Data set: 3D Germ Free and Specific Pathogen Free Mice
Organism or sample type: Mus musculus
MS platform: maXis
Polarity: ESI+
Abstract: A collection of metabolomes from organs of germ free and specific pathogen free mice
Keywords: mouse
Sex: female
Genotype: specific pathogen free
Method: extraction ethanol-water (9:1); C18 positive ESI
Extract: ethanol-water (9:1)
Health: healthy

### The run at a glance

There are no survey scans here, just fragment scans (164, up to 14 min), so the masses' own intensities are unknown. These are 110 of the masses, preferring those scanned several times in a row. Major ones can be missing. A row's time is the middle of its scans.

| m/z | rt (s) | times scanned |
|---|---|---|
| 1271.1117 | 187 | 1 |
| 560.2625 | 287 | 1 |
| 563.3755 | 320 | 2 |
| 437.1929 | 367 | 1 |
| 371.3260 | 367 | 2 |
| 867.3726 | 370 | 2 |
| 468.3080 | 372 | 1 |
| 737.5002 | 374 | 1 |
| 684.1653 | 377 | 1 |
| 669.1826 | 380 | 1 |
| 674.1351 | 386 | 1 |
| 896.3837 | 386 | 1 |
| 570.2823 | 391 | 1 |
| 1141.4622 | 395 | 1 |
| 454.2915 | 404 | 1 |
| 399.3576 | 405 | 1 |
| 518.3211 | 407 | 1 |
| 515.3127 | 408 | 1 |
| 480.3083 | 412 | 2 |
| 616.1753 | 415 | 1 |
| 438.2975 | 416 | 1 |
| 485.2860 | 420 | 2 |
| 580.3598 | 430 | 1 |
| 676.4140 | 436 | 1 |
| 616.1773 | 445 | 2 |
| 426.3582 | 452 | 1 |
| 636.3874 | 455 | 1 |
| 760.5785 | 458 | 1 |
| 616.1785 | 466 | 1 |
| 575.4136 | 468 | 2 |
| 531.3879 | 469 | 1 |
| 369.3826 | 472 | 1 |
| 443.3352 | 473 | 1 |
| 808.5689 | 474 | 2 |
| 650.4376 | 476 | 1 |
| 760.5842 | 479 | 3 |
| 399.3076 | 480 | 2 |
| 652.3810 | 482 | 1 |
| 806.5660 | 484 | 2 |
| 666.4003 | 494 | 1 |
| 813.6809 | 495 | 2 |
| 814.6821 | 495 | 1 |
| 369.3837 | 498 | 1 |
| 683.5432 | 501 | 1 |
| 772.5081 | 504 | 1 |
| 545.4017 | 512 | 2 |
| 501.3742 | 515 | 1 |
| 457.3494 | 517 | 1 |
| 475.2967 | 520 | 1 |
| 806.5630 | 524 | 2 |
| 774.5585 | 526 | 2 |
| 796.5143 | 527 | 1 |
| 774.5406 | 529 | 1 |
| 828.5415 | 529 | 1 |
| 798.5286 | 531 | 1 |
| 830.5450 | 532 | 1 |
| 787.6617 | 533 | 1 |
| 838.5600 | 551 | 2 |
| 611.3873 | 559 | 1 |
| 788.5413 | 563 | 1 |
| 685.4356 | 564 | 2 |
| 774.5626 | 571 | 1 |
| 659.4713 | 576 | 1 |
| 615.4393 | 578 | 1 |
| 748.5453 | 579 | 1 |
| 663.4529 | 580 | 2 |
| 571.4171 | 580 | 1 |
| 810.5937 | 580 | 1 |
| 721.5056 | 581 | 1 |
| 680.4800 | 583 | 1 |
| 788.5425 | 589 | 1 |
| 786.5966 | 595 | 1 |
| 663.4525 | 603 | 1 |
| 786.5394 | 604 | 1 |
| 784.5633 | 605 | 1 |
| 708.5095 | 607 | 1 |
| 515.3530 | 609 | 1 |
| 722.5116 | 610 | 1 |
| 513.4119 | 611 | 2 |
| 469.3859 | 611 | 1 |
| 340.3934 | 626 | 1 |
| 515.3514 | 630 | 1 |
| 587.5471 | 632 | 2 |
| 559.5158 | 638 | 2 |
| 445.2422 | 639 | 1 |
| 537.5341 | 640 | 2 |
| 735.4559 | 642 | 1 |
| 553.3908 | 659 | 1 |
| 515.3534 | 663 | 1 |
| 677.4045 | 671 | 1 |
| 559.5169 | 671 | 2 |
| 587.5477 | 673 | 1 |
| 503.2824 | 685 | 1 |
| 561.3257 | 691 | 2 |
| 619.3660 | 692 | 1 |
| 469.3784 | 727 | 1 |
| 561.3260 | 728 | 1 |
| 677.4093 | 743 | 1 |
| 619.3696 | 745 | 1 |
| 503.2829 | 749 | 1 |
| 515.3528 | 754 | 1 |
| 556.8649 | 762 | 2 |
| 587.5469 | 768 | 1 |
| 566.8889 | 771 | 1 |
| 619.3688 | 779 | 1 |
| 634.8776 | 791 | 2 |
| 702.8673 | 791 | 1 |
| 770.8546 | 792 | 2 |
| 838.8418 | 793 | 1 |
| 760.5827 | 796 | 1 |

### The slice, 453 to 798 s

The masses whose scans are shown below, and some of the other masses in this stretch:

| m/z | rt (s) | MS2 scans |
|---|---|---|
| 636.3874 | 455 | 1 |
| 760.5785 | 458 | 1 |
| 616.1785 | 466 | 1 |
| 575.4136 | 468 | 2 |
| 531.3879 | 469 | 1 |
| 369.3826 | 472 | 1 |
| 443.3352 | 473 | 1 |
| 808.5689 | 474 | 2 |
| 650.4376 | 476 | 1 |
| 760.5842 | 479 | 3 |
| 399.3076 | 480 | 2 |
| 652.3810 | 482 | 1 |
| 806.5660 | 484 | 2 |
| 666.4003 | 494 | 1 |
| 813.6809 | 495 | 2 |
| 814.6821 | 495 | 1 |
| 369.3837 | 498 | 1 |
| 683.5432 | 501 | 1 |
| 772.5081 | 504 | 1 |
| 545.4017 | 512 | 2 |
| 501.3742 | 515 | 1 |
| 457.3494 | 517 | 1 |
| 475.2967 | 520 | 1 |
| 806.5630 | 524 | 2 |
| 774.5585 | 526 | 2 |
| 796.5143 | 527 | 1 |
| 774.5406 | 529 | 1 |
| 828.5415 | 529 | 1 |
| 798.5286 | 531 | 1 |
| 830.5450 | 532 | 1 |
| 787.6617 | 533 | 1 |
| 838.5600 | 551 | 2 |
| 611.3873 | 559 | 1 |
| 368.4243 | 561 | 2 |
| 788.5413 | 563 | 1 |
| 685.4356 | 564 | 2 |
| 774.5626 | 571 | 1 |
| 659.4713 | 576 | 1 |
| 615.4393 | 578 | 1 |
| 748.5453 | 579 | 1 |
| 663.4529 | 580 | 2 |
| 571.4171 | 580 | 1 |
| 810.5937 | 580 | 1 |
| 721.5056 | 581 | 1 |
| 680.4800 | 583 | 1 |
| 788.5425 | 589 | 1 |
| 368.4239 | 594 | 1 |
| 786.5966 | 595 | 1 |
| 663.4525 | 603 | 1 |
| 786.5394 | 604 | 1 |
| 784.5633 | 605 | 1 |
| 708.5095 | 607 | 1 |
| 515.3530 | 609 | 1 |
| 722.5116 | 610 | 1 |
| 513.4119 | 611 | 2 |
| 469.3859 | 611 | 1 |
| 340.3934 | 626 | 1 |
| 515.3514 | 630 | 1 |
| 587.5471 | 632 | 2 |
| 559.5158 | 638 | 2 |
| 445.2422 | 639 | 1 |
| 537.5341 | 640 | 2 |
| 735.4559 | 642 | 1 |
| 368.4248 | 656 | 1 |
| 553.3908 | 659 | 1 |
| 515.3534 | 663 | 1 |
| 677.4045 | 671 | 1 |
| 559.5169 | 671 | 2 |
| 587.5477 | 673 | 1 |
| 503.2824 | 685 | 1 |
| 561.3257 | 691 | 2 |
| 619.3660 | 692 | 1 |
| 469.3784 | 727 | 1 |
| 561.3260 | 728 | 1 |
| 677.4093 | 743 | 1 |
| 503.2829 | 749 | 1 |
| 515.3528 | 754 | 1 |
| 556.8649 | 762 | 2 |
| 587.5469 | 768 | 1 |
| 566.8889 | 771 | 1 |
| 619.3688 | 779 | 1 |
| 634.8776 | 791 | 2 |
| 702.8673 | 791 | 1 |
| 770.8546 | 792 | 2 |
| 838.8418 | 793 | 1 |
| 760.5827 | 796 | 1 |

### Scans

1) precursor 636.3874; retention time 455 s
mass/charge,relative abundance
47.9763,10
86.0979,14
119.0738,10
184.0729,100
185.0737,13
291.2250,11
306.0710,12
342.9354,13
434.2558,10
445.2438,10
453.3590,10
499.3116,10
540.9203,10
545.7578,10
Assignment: Best ion formula, uncertain: C31H59NO10P+. Estimated probability 0.66. Class: Glycerophospholipids.
Assigned peaks: 453.3590 = C27H49O5+ (C4H10NO5P lost)

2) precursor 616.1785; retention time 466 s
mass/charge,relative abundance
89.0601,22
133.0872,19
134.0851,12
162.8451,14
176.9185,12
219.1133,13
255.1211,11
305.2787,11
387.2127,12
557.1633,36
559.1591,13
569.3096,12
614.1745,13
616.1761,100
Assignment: Small ions: 89.0601 C4H9O2+. No formula scored well. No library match.

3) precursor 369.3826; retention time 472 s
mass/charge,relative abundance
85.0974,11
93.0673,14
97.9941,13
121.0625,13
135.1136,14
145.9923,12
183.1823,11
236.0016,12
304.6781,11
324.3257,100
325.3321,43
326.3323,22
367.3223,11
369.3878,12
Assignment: C23H49N2O+; most likely C23H48N2O as [M+H]+. No structure assigned.

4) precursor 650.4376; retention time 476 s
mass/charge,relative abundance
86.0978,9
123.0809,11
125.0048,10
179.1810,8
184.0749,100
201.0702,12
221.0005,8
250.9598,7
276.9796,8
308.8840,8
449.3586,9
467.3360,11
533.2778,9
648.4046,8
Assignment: Probably PC 25:1;O, C33H64NO9P, as [M+H]+. Estimated probability 0.75.
Assigned peaks: 123.0809 = C8H11O+ | 201.0702 = C16H9+ | 221.0005 = C10H6O4P+ | 467.3360 = C27H47O6+

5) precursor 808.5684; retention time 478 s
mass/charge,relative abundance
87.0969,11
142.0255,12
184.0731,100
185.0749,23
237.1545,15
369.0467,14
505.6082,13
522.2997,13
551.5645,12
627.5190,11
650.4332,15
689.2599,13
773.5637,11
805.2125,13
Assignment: C42H83NO11P+; most likely C42H82NO11P as [M+H]+. No structure assigned.

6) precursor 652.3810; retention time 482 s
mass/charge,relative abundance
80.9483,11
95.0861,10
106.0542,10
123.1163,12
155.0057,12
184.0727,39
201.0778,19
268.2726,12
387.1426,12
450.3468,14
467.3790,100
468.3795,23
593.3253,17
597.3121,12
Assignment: Best ion formula, uncertain: C31H59NO11P+.

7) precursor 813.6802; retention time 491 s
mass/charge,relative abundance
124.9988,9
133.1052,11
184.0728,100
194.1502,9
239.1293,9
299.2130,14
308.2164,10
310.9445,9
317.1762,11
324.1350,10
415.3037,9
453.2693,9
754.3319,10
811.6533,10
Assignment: Fragments are those of a sphingomyelin. Mass fits SM 42:2;O2, C47H93N2O6P, as [M+H]+.
Assigned peaks: 324.1350 = C16H23NO4P+

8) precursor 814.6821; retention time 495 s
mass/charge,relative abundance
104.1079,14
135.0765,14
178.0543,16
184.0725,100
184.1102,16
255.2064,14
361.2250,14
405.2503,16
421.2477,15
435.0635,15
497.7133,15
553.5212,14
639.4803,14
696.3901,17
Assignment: Best ion formula, uncertain: C47H94N2O6P+. The selected precursor is its M+1 isotope peak.

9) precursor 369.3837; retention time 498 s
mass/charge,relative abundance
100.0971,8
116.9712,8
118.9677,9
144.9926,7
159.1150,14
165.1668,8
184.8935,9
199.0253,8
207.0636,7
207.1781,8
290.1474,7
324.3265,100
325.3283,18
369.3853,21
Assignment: C23H49N2O+; most likely C23H48N2O as [M+H]+. No structure assigned. Estimated probability 0.80.
Ranked candidates for C23H48N2O [M+H]+: Stearamidopropyl dimethylamine, CCCCCCCCCCCCCCCCCC(=O)NCCCN(C)C 0.46 | N-[3-(dimethylamino)propyl]-16-methylheptadecanamide, CC(C)CCCCCCCCCCCCCCC(=O)NCCCN(C)C 0.11 | N-[1-(dimethylamino)propan-2-yl]octadecanamide, CCCCCCCCCCCCCCCCCC(=O)NC(C)CN(C)C 0.05 | none of these 0.38
Assigned peaks: 324.3265 = C21H42NO+ (C2H7N lost) | 369.3853 = precursor

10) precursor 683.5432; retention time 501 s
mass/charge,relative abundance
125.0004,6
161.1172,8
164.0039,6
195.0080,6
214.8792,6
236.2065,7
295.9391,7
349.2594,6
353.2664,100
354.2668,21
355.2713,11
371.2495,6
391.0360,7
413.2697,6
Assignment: Best ion formula, uncertain: C38H76NaO8+. This scan alone may not settle the call. Estimated probability 0.89.
Assigned peaks: 161.1172 = C8H17O3+ | 349.2594 = C18H37O6+

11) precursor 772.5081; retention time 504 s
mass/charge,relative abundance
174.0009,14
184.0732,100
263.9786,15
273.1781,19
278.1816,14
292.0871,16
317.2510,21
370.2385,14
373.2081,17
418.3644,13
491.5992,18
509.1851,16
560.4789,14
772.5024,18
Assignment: Best ion formula, uncertain: C41H75NO10P+. This scan alone may not settle the call. Estimated probability 0.79.
Assigned peaks: 370.2385 = C23H32NO3+ | 560.4789 = C32H67NO4P+

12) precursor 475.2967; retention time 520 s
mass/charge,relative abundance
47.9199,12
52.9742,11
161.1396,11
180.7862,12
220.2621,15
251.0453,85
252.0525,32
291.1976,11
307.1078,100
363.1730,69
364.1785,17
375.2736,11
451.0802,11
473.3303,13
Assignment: Best ion formula, uncertain: C28H44O4P+. Estimated probability 0.76. Class: Organic phosphoric acids and derivatives.
Ranked candidates for C28H43O4P [M+H]+: CC(C)(C)CC(C)(C)c1ccc(OP(=O)(O)Oc2ccc(C(C)(C)CC(C)(C)C)cc2)cc1 0.29 | bis(4-tert-butylphenyl) 2-ethylhexyl phosphate, CCCCC(CC)COP(=O)(Oc1ccc(C(C)(C)C)cc1)Oc1ccc(C(C)(C)C)cc1 0.24 | bis(2,4-ditert-butylphenyl) hydrogen phosphate, CC(C)(C)c1ccc(OP(=O)(O)Oc2ccc(C(C)(C)C)cc2C(C)(C)C)c(C(C)(C)C)c1 0.06 | none of these 0.41
Assigned peaks: 251.0453 = C12H12O4P+ | 307.1078 = C16H20O4P+ (C12H24 lost) | 363.1730 = C20H28O4P+ (C8H16 lost)

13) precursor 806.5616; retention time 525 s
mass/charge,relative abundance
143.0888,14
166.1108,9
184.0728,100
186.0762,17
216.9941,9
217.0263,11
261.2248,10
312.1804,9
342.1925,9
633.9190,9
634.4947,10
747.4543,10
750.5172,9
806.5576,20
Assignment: Best ion formula, uncertain: C44H82NNaO8P+. This ion alone may not settle the call. Estimated probability 0.81.
Assigned peaks: 312.1804 = C16H26NO5+ | 806.5576 = precursor

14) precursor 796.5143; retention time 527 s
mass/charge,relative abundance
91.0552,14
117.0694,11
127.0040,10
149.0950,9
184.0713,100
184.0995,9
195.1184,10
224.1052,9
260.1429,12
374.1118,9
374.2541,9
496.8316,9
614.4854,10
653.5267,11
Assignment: Best ion formula, uncertain: C43H75NO10P+. This scan alone may not settle the call.

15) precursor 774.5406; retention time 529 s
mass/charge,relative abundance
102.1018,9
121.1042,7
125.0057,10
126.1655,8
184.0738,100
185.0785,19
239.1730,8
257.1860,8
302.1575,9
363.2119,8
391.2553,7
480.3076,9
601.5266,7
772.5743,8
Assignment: Composition C45H77NO7P+; not identified further. Estimated probability 0.93.
Assigned peaks: 363.2119 = C28H27+ | 480.3076 = C23H47NO7P+

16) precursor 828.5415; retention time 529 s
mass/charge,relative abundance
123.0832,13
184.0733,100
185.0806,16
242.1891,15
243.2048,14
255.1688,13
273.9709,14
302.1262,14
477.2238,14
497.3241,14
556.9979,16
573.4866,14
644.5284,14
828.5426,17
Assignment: Best ion formula, uncertain: C44H79NO11P+. This scan alone may not settle the call. Estimated probability 0.81.
Ranked candidates for C44H78NO11P [M+H]+: CCCCCC=CCC1C(=CC2OC2CCCC(=O)OC(COC(=O)CCCCCCCCCCCCCCC)COP(=O)([O-])OCC[N+](C)(C)C)C(=O)CC1O 0.28 | none of these 0.72
Assigned peaks: 185.0806 = C9H13O4+ | 242.1891 = C17H24N+ | 302.1262 = C14H23O5P+• | 477.2238 = C22H38O9P+ | 497.3241 = C24H50O8P+ | 573.4866 = C37H65O4+ | 828.5426 = precursor

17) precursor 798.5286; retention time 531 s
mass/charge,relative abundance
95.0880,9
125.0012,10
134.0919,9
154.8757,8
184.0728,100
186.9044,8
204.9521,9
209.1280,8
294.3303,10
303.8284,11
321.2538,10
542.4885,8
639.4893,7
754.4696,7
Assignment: Best ion formula, uncertain: C43H77NO10P+. Estimated probability 0.84.
Assigned peaks: 321.2538 = C17H38O3P+ | 639.4893 = C41H68O3P+ | 754.4696 = C40H69NO10P+ (C3H8 lost)

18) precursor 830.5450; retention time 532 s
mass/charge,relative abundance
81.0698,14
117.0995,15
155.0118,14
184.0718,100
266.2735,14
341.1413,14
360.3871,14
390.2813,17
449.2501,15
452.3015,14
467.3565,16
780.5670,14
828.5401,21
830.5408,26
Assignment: Best ion formula, uncertain: C46H82KNO7P+.

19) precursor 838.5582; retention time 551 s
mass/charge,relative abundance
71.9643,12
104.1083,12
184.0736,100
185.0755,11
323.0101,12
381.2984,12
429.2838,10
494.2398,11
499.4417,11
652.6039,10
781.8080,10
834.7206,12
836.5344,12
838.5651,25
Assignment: Probably PC O-38:7;O3, C46H80NO10P, as [M+H]+. Estimated probability 0.75.
Assigned peaks: 381.2984 = C23H41O4+ | 429.2838 = C23H41O7+ | 652.6039 = C44H78NO2+ (C2H3O8P lost) | 838.5651 = precursor

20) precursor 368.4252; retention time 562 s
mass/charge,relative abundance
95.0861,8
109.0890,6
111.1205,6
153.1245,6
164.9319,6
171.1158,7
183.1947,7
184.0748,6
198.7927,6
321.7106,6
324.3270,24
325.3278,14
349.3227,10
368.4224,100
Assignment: Small ions: 95.0861 C7H11+. No formula scored well. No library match.

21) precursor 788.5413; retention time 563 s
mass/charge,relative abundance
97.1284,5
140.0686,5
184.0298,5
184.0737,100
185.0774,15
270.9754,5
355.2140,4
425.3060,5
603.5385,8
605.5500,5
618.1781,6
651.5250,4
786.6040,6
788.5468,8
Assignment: A weak lead: PS 36:2, C42H78NO10P, [M+H]+. Estimated probability 0.58.
Assigned peaks: 425.3060 = C28H41O3+ | 603.5385 = C39H71O4+ (C3H8NO6P lost) | 605.5500 = C39H73O4+ (C3H6NO6P lost) | 788.5468 = precursor

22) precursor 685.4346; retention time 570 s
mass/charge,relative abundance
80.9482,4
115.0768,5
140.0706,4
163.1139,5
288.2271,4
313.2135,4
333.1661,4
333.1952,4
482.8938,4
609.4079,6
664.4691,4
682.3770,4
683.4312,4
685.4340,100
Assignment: Composition C42H63NaO4P+; not identified further. This ion alone may not settle the call.

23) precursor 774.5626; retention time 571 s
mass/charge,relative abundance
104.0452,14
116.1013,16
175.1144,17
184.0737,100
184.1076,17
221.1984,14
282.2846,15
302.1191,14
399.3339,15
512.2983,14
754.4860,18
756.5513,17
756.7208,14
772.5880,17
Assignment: Probably PC 34:2;O, C42H80NO9P, as [M+H]+.

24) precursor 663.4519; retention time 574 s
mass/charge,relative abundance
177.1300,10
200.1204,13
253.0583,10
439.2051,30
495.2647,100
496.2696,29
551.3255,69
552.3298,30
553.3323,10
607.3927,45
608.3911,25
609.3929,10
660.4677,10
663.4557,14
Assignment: [M+H]+ of C42H63O4P; a weak lead is Tris(2,4-di-tert-butylphenyl)phosphate, CC(C)(C)c1ccc(OP(=O)(Oc2ccc(C(C)(C)C)cc2C(C)(C)C)Oc2ccc(C(C)(C)C)cc2C(C)(C)C)c(C(C)(C)C)c1 or something close to it. Estimated probability 0.58. Class: Organic phosphoric acids and derivatives.
Ranked candidates for C42H63O4P [M+H]+: Tris(2,4-di-tert-butylphenyl)phosphate, CC(C)(C)c1ccc(OP(=O)(Oc2ccc(C(C)(C)C)cc2C(C)(C)C)Oc2ccc(C(C)(C)C)cc2C(C)(C)C)c(C(C)(C)C)c1 0.21 | tris(2,6-ditert-butylphenyl) phosphate, CC(C)(C)c1cccc(C(C)(C)C)c1OP(=O)(Oc1c(C(C)(C)C)cccc1C(C)(C)C)Oc1c(C(C)(C)C)cccc1C(C)(C)C 0.04 | none of these 0.75
Assigned peaks: 200.1204 = C14H16O+• | 439.2051 = C26H32O4P+ | 495.2647 = C30H40O4P+ (C12H24 lost) | 551.3255 = C34H48O4P+ (C8H16 lost) | 607.3927 = C38H56O4P+ (C4H8 lost) | 663.4557 = precursor

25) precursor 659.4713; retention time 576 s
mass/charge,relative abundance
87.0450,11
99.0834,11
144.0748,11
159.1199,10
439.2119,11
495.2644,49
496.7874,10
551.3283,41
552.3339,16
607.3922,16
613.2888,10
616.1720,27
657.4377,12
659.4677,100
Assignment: Best ion formula, uncertain: C34H68NaO10+. This ion alone may not settle the call. Much of the strong signal is not assigned to this ion.

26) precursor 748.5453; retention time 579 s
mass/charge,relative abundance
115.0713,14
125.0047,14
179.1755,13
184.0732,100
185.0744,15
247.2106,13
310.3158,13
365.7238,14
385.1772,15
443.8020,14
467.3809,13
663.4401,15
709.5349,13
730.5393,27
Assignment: A weak lead: PS O-34:1, C40H78NO9P, [M+H]+.

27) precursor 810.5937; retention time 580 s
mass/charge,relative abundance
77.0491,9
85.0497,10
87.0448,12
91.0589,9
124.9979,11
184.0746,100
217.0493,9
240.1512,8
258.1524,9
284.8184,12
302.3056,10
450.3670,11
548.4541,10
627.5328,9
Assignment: Small ions: 87.0448 C4H7O2+. No formula scored well. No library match.

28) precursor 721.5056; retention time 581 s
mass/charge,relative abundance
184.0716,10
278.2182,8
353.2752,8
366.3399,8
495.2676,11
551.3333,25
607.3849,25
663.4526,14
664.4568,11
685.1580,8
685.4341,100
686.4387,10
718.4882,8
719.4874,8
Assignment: Best ion formula, uncertain: C44H70N2O4P+. This ion alone may not settle the call. Much of the strong signal is not assigned to this ion.

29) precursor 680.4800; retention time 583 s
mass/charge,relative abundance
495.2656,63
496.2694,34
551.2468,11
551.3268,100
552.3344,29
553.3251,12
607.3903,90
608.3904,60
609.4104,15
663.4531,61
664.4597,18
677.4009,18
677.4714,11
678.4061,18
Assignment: Appears at about the same time as scan 24, and together they fit one molecule, C42H63O4P, as [M+H]+ there and [M+NH4]+ here. [M+NH4]+ of C42H63O4P, probably Tris(2,4-di-tert-butylphenyl)phosphate, CC(C)(C)c1ccc(OP(=O)(Oc2ccc(C(C)(C)C)cc2C(C)(C)C)Oc2ccc(C(C)(C)C)cc2C(C)(C)C)c(C(C)(C)C)c1. Estimated probability 0.83. Class: Organic phosphoric acids and derivatives.
Ranked candidates for C42H63O4P [M+NH4]+: Tris(2,4-di-tert-butylphenyl)phosphate, CC(C)(C)c1ccc(OP(=O)(Oc2ccc(C(C)(C)C)cc2C(C)(C)C)Oc2ccc(C(C)(C)C)cc2C(C)(C)C)c(C(C)(C)C)c1 0.83 | none of these 0.17
Assigned peaks: 495.2656 = C30H40O4P+ (C12H27N lost) | 551.3268 = C34H48O4P+ (C8H19N lost) | 552.3344 = C34H49O4P+• | 607.3903 = C38H56O4P+ (C4H11N lost) | 663.4531 = C42H64O4P+ (NH3 lost) | 664.4597 = C42H65O4P+•

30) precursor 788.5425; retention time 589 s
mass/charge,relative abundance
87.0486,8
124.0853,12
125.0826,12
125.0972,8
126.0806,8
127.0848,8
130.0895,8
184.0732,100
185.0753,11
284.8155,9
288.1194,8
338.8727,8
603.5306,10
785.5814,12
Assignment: A weak lead: PS 36:2, C42H78NO10P, [M+H]+. Estimated probability 0.58.
Assigned peaks: 288.1194 = C9H23NO7P+

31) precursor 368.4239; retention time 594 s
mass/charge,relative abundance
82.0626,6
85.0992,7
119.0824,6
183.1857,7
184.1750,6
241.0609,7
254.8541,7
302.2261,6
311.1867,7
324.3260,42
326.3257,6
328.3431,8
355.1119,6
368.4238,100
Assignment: Best ion formula, uncertain: C25H54N+. This scan alone may not settle the call.

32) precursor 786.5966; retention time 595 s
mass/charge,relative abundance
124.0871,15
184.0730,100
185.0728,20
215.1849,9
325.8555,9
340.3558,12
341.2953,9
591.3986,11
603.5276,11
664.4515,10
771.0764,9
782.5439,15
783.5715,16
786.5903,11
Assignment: phosphatidylcholine; PC 36:2; C44H84NO8P; [M+H]+.
Assigned peaks: 340.3558 = C22H46NO+ | 591.3986 = C31H60O8P+ (C13H25N lost)

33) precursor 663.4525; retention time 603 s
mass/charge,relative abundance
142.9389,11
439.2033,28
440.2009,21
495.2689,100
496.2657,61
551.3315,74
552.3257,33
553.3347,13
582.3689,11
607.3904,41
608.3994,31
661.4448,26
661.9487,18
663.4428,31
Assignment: [M+H]+ of C42H63O4P, probably Tris(2,4-di-tert-butylphenyl)phosphate, CC(C)(C)c1ccc(OP(=O)(Oc2ccc(C(C)(C)C)cc2C(C)(C)C)Oc2ccc(C(C)(C)C)cc2C(C)(C)C)c(C(C)(C)C)c1. Estimated probability 0.78.
Ranked candidates for C42H63O4P [M+H]+: Tris(2,4-di-tert-butylphenyl)phosphate, CC(C)(C)c1ccc(OP(=O)(Oc2ccc(C(C)(C)C)cc2C(C)(C)C)Oc2ccc(C(C)(C)C)cc2C(C)(C)C)c(C(C)(C)C)c1 0.78 | none of these 0.22
Assigned peaks: 439.2033 = C26H32O4P+ | 495.2689 = C30H40O4P+ (C12H24 lost) | 551.3315 = C34H48O4P+ (C8H16 lost) | 607.3904 = C38H56O4P+ (C4H8 lost) | 608.3994 = C38H57O4P+•

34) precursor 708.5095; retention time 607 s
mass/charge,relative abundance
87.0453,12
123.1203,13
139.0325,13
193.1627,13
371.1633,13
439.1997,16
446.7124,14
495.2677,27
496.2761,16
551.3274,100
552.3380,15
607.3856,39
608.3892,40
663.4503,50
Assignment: Best ion formula, uncertain: C49H67NNaO+. This scan alone may not settle the call. Estimated probability 0.76.
Assigned peaks: 371.1633 = C26H22NNa+• | 495.2677 = C35H36NaO+ | 496.2761 = C35H37NaO+• | 551.3274 = C39H44NaO+ (C10H23N lost) | 552.3380 = C39H45NaO+• | 608.3892 = C42H51NNaO+ (C7H16 lost) | 663.4503 = C47H60NaO+ (C2H7N lost)

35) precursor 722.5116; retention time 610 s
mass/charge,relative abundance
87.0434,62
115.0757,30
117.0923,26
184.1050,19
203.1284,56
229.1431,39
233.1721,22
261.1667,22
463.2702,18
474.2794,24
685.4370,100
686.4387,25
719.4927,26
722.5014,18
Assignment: Small ions: 115.0757 C6H11O2+, 87.0434 C4H7O2+. No formula scored well. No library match.

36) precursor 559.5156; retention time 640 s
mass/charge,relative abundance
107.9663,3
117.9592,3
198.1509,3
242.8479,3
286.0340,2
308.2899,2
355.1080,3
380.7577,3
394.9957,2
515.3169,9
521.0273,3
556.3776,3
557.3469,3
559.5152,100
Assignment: Best ion formula, uncertain: C34H68N2NaO2+. This ion alone may not settle the call.

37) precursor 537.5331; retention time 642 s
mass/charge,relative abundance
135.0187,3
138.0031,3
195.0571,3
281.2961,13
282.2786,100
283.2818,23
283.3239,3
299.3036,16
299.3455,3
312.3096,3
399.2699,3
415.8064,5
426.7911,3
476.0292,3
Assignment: Best ion formula, uncertain: C34H69N2O2+. This scan alone may not settle the call. Estimated probability 0.82.
Ranked candidates for C34H68N2O2 [M+H]+: N-[2-(hexadecanoylamino)ethyl]hexadecanamide, CCCCCCCCCCCCCCCC(=O)NCCNC(=O)CCCCCCCCCCCCCCC 0.27 | 2-hexyl-N-[2-(2-hexyldecanoylamino)ethyl]decanamide, CCCCCCCCC(CCCCCC)C(=O)NCCNC(=O)C(CCCCCC)CCCCCCCC 0.05 | none of these 0.68
Assigned peaks: 281.2961 = C18H37N2+ | 282.2786 = C18H36NO+

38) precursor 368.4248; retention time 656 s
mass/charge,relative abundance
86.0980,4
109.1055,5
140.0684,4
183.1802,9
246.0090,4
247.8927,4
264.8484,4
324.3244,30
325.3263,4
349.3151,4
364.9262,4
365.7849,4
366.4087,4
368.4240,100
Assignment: Best ion formula, uncertain: C25H54N+.

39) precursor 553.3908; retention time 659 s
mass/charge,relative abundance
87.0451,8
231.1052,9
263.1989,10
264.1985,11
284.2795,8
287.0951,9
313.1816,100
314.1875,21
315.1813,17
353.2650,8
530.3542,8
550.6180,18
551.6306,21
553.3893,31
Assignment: Best ion formula, uncertain: C30H58NaO5S+. This scan alone may not settle the call. Estimated probability 0.62.
Ranked candidates for C30H58O5S [M+Na]+: Didodecyl 3,3'-sulphinylbispropionate, CCCCCCCCCCCCOC(=O)CC[S+]([O-])CCC(=O)OCCCCCCCCCCCC 0.20 | none of these 0.80
Assigned peaks: 231.1052 = C11H19O3S+ | 353.2650 = C19H38NaO4+ | 553.3893 = precursor

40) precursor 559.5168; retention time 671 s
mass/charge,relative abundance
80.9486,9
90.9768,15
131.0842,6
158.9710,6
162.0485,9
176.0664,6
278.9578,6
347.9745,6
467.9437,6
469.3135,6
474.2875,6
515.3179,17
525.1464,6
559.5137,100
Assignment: Best ion formula, uncertain: C34H68N2NaO2+. This ion alone may not settle the call.

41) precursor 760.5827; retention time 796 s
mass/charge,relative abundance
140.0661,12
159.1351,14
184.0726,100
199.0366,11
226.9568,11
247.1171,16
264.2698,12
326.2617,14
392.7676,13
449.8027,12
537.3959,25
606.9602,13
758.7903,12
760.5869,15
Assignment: PC 34:1, C42H82NO8P, [M+H]+; phosphatidylcholine by its class-specific fragments.
Assigned peaks: 199.0366 = C5H12O6P+ | 264.2698 = C18H34N+ | 760.5869 = precursor

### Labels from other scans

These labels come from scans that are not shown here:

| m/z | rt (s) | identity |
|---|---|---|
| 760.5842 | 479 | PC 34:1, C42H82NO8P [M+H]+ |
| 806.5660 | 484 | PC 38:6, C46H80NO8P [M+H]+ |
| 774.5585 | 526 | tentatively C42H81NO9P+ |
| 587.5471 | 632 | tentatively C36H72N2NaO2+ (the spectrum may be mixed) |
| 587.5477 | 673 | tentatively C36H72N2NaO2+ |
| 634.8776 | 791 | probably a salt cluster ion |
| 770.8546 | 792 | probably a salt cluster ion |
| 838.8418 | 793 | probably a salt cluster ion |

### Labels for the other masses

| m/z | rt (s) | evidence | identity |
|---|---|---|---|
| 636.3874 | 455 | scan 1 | tentatively C31H59NO10P+ |
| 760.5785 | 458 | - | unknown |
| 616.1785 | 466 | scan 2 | unknown |
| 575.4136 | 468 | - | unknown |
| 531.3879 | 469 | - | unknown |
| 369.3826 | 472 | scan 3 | probably C23H48N2O [M+H]+ |
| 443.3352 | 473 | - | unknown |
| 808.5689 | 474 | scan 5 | probably C42H82NO11P [M+H]+ |
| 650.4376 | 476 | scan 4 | likely PC 25:1;O, C33H64NO9P [M+H]+ |
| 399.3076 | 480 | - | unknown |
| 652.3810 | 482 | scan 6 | tentatively C31H59NO11P+ |
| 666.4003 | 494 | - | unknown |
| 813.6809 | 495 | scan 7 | SM 42:2;O2, C47H93N2O6P [M+H]+ |
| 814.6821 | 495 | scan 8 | perhaps an isotope peak of C47H94N2O6P+ |
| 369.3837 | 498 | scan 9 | probably C23H48N2O [M+H]+ |
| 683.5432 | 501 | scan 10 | tentatively C38H76NaO8+ |
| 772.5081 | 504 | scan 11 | tentatively C41H75NO10P+ |
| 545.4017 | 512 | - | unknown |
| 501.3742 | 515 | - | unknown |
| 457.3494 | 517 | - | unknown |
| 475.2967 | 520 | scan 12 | tentatively C28H44O4P+ |
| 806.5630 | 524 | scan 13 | tentatively C44H82NNaO8P+ |
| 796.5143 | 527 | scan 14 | tentatively C43H75NO10P+ |
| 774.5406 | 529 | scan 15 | C45H77NO7P+ |
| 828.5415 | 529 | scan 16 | tentatively C44H79NO11P+ |
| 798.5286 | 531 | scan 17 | tentatively C43H77NO10P+ |
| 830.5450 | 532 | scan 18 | tentatively C46H82KNO7P+ |
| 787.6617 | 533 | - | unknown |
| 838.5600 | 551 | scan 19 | likely PC O-38:7;O3, C46H80NO10P [M+H]+ |
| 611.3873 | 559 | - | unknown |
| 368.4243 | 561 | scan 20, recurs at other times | unknown (perhaps background, or a peak's tail) |
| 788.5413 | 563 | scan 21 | tentatively PS 36:2, C42H78NO10P [M+H]+ |
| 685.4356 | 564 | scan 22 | probably C42H63NaO4P+ |
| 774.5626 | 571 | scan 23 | likely PC 34:2;O, C42H80NO9P [M+H]+ |
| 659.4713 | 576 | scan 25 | tentatively C34H68NaO10+ (the spectrum may be mixed) |
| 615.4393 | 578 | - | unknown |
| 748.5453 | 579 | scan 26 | tentatively PS O-34:1, C40H78NO9P [M+H]+ |
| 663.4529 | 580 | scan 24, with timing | probably [M+H]+ of the molecule that gives 680.4800 (likely Tris(2,4-di-tert-butylphenyl)phosphate), usually a lab contaminant |
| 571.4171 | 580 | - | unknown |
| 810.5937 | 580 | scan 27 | unknown |
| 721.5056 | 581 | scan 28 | tentatively C44H70N2O4P+ (the spectrum may be mixed) |
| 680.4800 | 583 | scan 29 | likely Tris(2,4-di-tert-butylphenyl)phosphate, C42H63O4P [M+NH4]+, usually a lab contaminant |
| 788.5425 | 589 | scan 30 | tentatively PS 36:2, C42H78NO10P [M+H]+ |
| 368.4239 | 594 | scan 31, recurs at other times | tentatively C25H54N+ (perhaps background, or a peak's tail) |
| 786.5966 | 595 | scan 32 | PC 36:2, C44H84NO8P [M+H]+ |
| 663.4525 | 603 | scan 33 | likely Tris(2,4-di-tert-butylphenyl)phosphate, C42H63O4P [M+H]+, usually a lab contaminant |
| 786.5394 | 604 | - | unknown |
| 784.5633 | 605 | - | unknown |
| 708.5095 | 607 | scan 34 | tentatively C49H67NNaO+ |
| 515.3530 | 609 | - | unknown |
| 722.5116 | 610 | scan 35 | unknown |
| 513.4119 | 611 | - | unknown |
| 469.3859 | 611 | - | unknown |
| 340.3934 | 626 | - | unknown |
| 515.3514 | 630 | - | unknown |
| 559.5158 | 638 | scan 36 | tentatively C34H68N2NaO2+ |
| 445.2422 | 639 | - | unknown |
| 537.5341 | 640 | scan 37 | tentatively C34H69N2O2+ |
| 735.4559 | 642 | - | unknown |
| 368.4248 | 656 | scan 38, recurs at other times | tentatively C25H54N+ (perhaps background, or a peak's tail) |
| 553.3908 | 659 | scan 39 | tentatively C30H58NaO5S+ |
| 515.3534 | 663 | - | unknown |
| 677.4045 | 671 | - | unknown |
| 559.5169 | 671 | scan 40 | tentatively C34H68N2NaO2+ |
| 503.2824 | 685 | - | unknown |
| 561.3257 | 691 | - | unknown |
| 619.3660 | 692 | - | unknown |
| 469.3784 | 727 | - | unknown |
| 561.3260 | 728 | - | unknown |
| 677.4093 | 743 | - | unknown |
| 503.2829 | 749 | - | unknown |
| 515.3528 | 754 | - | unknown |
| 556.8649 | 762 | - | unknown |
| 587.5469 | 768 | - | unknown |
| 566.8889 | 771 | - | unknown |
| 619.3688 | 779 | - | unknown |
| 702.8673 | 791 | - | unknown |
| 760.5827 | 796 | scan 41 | PC 34:1, C42H82NO8P [M+H]+ |

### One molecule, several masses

- At 583 s, 2 masses probably come from one molecule, likely Tris(2,4-di-tert-butylphenyl)phosphate (C42H63O4P), usually a lab contaminant: 680.4800 [M+NH4]+ and 663.4529 [M+H]+.